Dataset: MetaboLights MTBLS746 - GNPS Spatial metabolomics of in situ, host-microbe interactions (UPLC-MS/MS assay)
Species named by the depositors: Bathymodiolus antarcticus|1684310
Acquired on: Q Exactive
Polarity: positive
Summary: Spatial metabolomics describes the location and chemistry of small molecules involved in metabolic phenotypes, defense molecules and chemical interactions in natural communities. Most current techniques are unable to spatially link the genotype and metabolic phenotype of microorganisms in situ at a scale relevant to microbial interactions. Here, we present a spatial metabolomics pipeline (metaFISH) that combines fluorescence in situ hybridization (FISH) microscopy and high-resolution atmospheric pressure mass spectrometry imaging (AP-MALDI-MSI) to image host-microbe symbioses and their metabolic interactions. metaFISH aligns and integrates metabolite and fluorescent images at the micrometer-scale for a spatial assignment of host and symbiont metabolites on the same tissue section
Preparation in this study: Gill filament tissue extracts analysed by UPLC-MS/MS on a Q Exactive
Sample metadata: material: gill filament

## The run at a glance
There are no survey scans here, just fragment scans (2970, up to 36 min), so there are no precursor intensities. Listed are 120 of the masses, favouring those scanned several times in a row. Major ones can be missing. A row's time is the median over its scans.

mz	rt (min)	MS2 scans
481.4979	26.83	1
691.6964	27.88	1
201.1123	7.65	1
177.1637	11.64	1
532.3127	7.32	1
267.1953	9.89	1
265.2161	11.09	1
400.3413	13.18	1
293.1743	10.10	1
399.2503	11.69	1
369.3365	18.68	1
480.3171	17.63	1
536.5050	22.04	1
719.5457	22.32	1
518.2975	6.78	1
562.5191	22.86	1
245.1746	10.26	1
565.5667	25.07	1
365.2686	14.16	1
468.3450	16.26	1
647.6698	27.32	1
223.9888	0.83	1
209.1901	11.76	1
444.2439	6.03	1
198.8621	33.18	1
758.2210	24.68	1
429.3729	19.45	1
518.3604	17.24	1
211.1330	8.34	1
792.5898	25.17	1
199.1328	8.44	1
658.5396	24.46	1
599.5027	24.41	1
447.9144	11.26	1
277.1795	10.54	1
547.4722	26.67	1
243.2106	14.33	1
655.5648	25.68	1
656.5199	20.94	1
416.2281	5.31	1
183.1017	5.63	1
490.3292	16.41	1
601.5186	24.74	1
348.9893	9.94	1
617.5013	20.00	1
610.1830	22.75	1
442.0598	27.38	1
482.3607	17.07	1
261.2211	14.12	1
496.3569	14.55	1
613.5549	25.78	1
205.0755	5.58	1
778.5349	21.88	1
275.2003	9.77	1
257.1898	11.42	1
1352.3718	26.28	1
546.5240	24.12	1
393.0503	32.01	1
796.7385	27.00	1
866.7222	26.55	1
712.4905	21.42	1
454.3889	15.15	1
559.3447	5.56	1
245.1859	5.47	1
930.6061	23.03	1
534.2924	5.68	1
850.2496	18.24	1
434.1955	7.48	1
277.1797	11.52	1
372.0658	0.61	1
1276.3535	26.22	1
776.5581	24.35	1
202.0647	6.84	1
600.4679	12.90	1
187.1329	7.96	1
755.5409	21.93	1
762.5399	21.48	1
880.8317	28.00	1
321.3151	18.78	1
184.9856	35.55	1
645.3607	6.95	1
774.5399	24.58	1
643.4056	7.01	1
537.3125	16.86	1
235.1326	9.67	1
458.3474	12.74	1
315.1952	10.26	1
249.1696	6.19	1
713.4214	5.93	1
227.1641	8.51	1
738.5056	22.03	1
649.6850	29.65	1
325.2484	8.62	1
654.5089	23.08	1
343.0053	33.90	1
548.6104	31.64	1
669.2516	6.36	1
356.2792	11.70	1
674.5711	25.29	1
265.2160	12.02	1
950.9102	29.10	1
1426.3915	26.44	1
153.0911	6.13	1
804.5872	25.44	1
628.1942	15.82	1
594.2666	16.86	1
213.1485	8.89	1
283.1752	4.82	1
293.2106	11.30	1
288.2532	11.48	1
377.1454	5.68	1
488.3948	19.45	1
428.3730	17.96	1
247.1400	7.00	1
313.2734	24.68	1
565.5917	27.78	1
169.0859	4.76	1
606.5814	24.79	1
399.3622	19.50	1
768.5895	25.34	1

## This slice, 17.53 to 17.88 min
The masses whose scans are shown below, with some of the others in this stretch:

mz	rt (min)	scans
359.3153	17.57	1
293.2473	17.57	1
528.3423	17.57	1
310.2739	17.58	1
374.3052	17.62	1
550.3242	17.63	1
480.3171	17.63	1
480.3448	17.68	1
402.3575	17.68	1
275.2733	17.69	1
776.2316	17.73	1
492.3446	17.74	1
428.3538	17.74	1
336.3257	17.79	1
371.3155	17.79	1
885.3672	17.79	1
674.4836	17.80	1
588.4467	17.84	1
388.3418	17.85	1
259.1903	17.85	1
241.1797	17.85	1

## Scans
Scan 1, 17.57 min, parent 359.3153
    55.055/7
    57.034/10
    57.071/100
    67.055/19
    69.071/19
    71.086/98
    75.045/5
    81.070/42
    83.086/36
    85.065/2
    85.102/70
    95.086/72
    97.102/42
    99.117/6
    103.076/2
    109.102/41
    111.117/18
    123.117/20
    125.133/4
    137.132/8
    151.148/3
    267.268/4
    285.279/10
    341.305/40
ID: [M+H]+ of MG 18:0, C21H42O4; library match, given at the level the spectrum supports. Class: monoacylglycerol.
Fragment ions:
  55.055: C4H7+
  57.034: C3H5O+
  57.071: C4H9+
  67.055: C5H7+
  69.071: C5H9+
  71.086: C5H11+
  75.045: C3H7O2+
  81.070: C6H9+
  83.086: C6H11+
  85.065: C5H9O+
  85.102: C6H13+
  95.086: C7H11+
  97.102: C7H13+
  99.117: C7H15+
  103.076: C5H11O2+
  109.102: C8H13+
  111.117: C8H15+
  123.117: C9H15+
  137.132: C10H17+
  151.148: C11H19+

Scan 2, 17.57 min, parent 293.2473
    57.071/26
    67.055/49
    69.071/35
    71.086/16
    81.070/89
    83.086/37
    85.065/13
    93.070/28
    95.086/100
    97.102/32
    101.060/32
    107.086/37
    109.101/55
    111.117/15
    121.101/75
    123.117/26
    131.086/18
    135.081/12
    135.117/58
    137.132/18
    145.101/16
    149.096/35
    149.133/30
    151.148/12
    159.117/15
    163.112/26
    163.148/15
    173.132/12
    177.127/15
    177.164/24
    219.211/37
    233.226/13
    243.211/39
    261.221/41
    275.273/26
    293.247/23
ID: A weak lead: FA 18:3 methyl ester, C19H32O2, [M+H]+.
Fragment ions:
  57.071: C4H9+
  67.055: C5H7+
  69.071: C5H9+
  71.086: C5H11+
  81.070: C6H9+
  83.086: C6H11+
  85.065: C5H9O+
  93.070: C7H9+
  95.086: C7H11+
  97.102: C7H13+
  101.060: C5H9O2+
  107.086: C8H11+
  109.101: C8H13+
  111.117: C8H15+
  121.101: C9H13+
  123.117: C9H15+
  131.086: C10H11+
  135.081: C9H11O+
  135.117: C10H15+
  137.132: C10H17+
  145.101: C11H13+
  149.096: C10H13O+
  149.133: C11H17+
  151.148: C11H19+
  159.117: C12H15+
  163.112: C11H15O+
  163.148: C12H19+
  177.127: C12H17O+
  177.164: C13H21+
  219.211: C16H27+
  233.226: C17H29+
  243.211: C18H27+
  261.221: C18H29O+
  293.247: C19H33O2+ (precursor)

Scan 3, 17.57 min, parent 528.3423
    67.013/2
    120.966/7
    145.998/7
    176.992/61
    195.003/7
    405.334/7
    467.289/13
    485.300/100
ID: Ion formula probably C26H52NNaO6P+.

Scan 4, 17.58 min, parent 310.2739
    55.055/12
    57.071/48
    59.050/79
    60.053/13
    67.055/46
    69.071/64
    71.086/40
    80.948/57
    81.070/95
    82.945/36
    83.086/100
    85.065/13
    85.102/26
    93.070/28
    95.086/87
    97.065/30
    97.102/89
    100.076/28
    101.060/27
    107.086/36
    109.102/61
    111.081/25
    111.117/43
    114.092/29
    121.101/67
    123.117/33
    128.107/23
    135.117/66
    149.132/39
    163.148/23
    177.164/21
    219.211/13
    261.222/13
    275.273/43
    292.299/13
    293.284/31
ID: Elutes with scan 2, and together they fit one molecule, C19H32O2, as [M+H]+ there and [M+NH4]+ here. The ion is then C19H36NO2+.
Fragment ions:
  55.055: C4H7+
  57.071: C4H9+
  59.050: C3H7O+
  67.055: C5H7+
  69.071: C5H9+
  71.086: C5H11+
  81.070: C6H9+
  83.086: C6H11+
  85.065: C5H9O+
  85.102: C6H13+
  93.070: C7H9+
  95.086: C7H11+
  97.065: C6H9O+
  97.102: C7H13+
  100.076: C5H10NO+
  101.060: C5H9O2+
  107.086: C8H11+
  109.102: C8H13+
  111.081: C7H11O+
  111.117: C8H15+
  114.092: C6H12NO+
  121.101: C9H13+
  123.117: C9H15+
  128.107: C7H14NO+
  135.117: C10H15+
  149.132: C11H17+
  163.148: C12H19+
  177.164: C13H21+
  219.211: C16H27+
  261.222: C18H29O+

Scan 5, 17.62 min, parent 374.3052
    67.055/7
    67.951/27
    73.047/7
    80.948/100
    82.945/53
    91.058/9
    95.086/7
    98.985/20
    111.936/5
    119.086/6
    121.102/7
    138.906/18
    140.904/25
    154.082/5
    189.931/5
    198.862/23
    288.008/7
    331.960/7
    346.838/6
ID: Ion formula probably C24H40NO2+. Another ion of the same compound would help confirm this. Some main peaks are unassigned, so the spectrum may be mixed.

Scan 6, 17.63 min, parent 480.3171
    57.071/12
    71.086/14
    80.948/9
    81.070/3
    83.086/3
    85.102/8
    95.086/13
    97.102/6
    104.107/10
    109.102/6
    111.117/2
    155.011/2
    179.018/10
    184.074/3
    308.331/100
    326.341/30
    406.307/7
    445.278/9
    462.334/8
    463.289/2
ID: Small ions: 109.102 C8H13+, 104.107 C5H14NO+, 97.102 C7H13+, 95.086 C7H11+, 85.102 C6H13+, 71.086 C5H11+. Formula: undetermined. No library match.

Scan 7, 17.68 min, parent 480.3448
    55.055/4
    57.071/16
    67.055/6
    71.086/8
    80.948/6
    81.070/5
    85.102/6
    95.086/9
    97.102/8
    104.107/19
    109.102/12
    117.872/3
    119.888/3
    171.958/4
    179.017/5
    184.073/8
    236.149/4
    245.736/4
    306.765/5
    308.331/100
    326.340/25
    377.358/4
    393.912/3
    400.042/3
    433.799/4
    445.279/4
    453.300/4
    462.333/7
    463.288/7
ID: Composition C24H51NO6P+; not identified further.

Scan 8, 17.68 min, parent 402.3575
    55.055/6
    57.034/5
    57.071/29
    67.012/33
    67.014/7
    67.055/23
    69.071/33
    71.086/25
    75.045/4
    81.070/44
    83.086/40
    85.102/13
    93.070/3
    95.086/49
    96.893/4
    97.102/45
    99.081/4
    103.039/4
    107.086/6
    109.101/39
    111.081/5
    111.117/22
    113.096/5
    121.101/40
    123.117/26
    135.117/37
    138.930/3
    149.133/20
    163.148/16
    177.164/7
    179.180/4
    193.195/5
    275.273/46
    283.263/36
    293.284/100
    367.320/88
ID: Composition C23H48NO4+; not identified further. Class: Glycerolipids.
Fragment ions:
  55.055: C4H7+
  57.034: C3H5O+
  57.071: C4H9+
  67.055: C5H7+
  69.071: C5H9+
  71.086: C5H11+
  75.045: C3H7O2+
  81.070: C6H9+
  83.086: C6H11+
  85.102: C6H13+
  95.086: C7H11+
  97.102: C7H13+
  99.081: C6H11O+
  103.039: C4H7O3+
  107.086: C8H11+
  109.101: C8H13+
  111.081: C7H11O+
  111.117: C8H15+
  113.096: C7H13O+
  121.101: C9H13+
  123.117: C9H15+
  135.117: C10H15+
  149.133: C11H17+
  163.148: C12H19+
  177.164: C13H21+
  193.195: C14H25+
  283.263: C18H35O2+

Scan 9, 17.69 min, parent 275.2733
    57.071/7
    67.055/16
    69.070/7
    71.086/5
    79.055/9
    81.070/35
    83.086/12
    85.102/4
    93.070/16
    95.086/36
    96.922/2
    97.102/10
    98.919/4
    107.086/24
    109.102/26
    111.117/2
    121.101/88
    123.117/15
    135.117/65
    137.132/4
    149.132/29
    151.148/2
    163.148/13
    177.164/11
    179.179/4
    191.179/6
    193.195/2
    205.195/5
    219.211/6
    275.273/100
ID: Composition C20H35+; not identified further.
Fragment ions:
  57.071: C4H9+
  67.055: C5H7+
  69.070: C5H9+
  71.086: C5H11+
  79.055: C6H7+
  81.070: C6H9+
  83.086: C6H11+
  85.102: C6H13+
  93.070: C7H9+
  95.086: C7H11+
  97.102: C7H13+
  107.086: C8H11+
  109.102: C8H13+
  121.101: C9H13+
  123.117: C9H15+
  135.117: C10H15+
  137.132: C10H17+
  149.132: C11H17+
  163.148: C12H19+
  177.164: C13H21+
  179.179: C13H23+
  191.179: C14H23+
  205.195: C15H25+
  219.211: C16H27+
  275.273: C20H35+ (precursor)

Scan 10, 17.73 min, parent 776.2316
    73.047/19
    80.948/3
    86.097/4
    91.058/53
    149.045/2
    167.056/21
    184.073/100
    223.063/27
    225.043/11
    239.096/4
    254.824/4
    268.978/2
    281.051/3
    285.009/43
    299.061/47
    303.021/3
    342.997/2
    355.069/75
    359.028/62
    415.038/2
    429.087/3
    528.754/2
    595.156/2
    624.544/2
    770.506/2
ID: Reads as siloxane background ion.

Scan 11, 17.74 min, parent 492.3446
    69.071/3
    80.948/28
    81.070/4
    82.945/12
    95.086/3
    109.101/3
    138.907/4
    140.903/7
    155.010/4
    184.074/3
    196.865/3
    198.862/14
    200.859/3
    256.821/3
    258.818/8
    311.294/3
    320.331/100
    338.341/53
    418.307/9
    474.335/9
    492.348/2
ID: Composition C25H51NO6P+; not identified further.

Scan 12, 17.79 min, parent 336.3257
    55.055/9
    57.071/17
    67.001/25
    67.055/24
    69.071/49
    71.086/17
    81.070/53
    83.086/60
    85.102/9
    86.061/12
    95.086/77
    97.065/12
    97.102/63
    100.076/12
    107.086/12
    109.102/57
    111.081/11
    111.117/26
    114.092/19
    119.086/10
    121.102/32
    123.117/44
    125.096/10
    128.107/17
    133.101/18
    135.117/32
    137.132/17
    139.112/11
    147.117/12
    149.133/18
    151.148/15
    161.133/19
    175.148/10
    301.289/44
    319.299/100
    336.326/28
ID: Composition C22H42NO+; not identified further.
Fragment ions:
  55.055: C4H7+
  57.071: C4H9+
  67.055: C5H7+
  69.071: C5H9+
  71.086: C5H11+
  81.070: C6H9+
  83.086: C6H11+
  85.102: C6H13+
  86.061: C4H8NO+
  95.086: C7H11+
  97.065: C6H9O+
  97.102: C7H13+
  100.076: C5H10NO+
  107.086: C8H11+
  109.102: C8H13+
  111.081: C7H11O+
  111.117: C8H15+
  114.092: C6H12NO+
  119.086: C9H11+
  121.102: C9H13+
  123.117: C9H15+
  125.096: C8H13O+
  128.107: C7H14NO+
  133.101: C10H13+
  135.117: C10H15+
  137.132: C10H17+
  139.112: C9H15O+
  147.117: C11H15+
  149.133: C11H17+
  151.148: C11H19+
  161.133: C12H17+
  175.148: C13H19+
  336.326: C22H42NO+ (precursor)

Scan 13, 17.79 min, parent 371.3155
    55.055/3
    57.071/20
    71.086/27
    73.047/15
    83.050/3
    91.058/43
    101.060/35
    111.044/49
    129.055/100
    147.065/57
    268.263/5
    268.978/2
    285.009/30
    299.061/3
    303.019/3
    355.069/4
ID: [M+H]+ of C22H42O4; best candidate, uncertain: Di(2-ethylhexyl) adipate, CCCCC(CC)COC(=O)CCCCC(=O)OCC(CC)CCCC. Class: Fatty Acyls.
Possible structures for C22H42O4 [M+H]+ (probability):
  Di(2-ethylhexyl) adipate, CCCCC(CC)COC(=O)CCCCC(=O)OCC(CC)CCCC: 0.63
  Dioctyl adipate, CCCCCCCCOC(=O)CCCCC(=O)OCCCCCCCC: 0.07
  not listed: 0.30
Fragment ions:
  57.071: C4H9+
  71.086: C5H11+
  101.060: C5H9O2+
  111.044: C6H7O2+
  129.055: C6H9O3+
  147.065: C6H11O4+

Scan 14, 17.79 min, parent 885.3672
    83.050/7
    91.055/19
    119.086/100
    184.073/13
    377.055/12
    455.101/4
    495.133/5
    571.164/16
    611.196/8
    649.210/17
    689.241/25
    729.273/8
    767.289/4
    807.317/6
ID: [M+H]+ of C53H58O8P2; best candidate, uncertain: CC(C)(c1ccccc1)c1ccc(OP2(=O)OCC3(CO2)COP(=O)(Oc2ccc(C(C)(C)c4ccccc4)cc2C(C)(C)c2ccccc2)OC3)c(C(C)(C)c2ccccc2)c1.
Possible structures for C53H58O8P2 [M+H]+ (probability):
  CC(C)(c1ccccc1)c1ccc(OP2(=O)OCC3(CO2)COP(=O)(Oc2ccc(C(C)(C)c4ccccc4)cc2C(C)(C)c2ccccc2)OC3)c(C(C)(C)c2ccccc2)c1: 0.56
  not listed: 0.44
Fragment ions:
  83.050: C5H7O+
  91.055: C7H7+
  119.086: C9H11+
  611.196: C32H37O8P2+

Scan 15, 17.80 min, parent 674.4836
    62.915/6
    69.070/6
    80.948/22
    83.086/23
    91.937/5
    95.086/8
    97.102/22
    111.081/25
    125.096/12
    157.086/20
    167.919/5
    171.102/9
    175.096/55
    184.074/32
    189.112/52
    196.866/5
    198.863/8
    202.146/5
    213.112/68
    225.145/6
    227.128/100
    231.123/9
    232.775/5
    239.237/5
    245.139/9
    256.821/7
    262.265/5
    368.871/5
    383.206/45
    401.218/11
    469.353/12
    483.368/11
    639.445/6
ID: Small ions: 157.086 C8H13O3+, 125.096 C8H13O+, 111.081 C7H11O+, 97.102 C7H13+, 95.086 C7H11+, 83.086 C6H11+, 69.070 C5H9+. Formula: undetermined. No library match.

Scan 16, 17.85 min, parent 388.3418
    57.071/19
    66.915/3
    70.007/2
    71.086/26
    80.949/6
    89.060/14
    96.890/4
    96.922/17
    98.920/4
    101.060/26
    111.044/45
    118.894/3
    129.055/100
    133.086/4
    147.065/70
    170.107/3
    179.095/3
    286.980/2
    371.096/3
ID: Elutes with scan 13, and together they fit one molecule, C22H42O4, as [M+H]+ there and [M+NH4]+ here. [M+NH4]+ of C22H42O4: Di(2-ethylhexyl) adipate, CCCCC(CC)COC(=O)CCCCC(=O)OCC(CC)CCCC. Class: Fatty Acyls.
Possible structures for C22H42O4 [M+NH4]+ (probability):
  Di(2-ethylhexyl) adipate, CCCCC(CC)COC(=O)CCCCC(=O)OCC(CC)CCCC: 0.92
  not listed: 0.08
Fragment ions:
  57.071: C4H9+
  71.086: C5H11+
  101.060: C5H9O2+
  111.044: C6H7O2+
  129.055: C6H9O3+
  147.065: C6H11O4+

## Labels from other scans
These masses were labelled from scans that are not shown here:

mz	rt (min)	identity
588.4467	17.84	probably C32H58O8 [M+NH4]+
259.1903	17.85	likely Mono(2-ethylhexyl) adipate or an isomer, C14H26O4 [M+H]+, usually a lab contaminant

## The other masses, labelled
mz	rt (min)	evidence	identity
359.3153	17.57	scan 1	putatively MG 18:0, C21H42O4 [M+H]+
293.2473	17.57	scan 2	tentatively FA 18:3 methyl ester, C19H32O2 [M+H]+
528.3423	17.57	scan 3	tentatively C26H52NNaO6P+
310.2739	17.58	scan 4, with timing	probably [M+NH4]+ of the molecule that gives 293.2473 (tentatively FA 18:3 methyl ester)
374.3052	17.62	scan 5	tentatively C24H40NO2+ (the spectrum may be mixed)
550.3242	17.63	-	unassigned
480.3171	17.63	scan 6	unassigned
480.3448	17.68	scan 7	probably C24H51NO6P+
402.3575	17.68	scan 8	C23H48NO4+
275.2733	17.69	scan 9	C20H35+
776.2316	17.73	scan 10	probably a siloxane background ion
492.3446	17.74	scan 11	probably C25H51NO6P+
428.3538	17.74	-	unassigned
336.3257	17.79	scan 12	C22H42NO+
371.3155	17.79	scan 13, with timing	probably [M+H]+ of the molecule that gives 388.3418 (Di(2-ethylhexyl) adipate), usually a lab contaminant
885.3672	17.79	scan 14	tentatively CC(C)(c1ccccc1)c1ccc(OP2(=O)OCC3(CO2)COP(=O)(Oc2ccc(C(C)(C)c4ccccc4)cc2C(C)(C)c2ccccc2)OC3)c(C(C)(C)c2ccccc2)c1, C53H58O8P2 [M+H]+, usually a lab contaminant
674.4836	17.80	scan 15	unassigned
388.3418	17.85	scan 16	Di(2-ethylhexyl) adipate, C22H42O4 [M+NH4]+, usually a lab contaminant
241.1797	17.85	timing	probably [M+H-H2O]+ of the molecule that gives 259.1903 (likely Mono(2-ethylhexyl) adipate or an isomer), usually a lab contaminant

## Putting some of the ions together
- At 17.57 min, 2 masses probably come from one molecule, tentatively FA 18:3 methyl ester (C19H32O2): 293.2473 [M+H]+ and 310.2739 [M+NH4]+.
- At 17.85 min, 2 masses probably come from one molecule, Di(2-ethylhexyl) adipate (C22H42O4), usually a lab contaminant: 388.3418 [M+NH4]+ and 371.3155 [M+H]+.
- At 17.85 min, 2 masses probably come from one molecule, likely Mono(2-ethylhexyl) adipate or an isomer (C14H26O4), usually a lab contaminant: 259.1903 [M+H]+ and 241.1797 [M+H-H2O]+.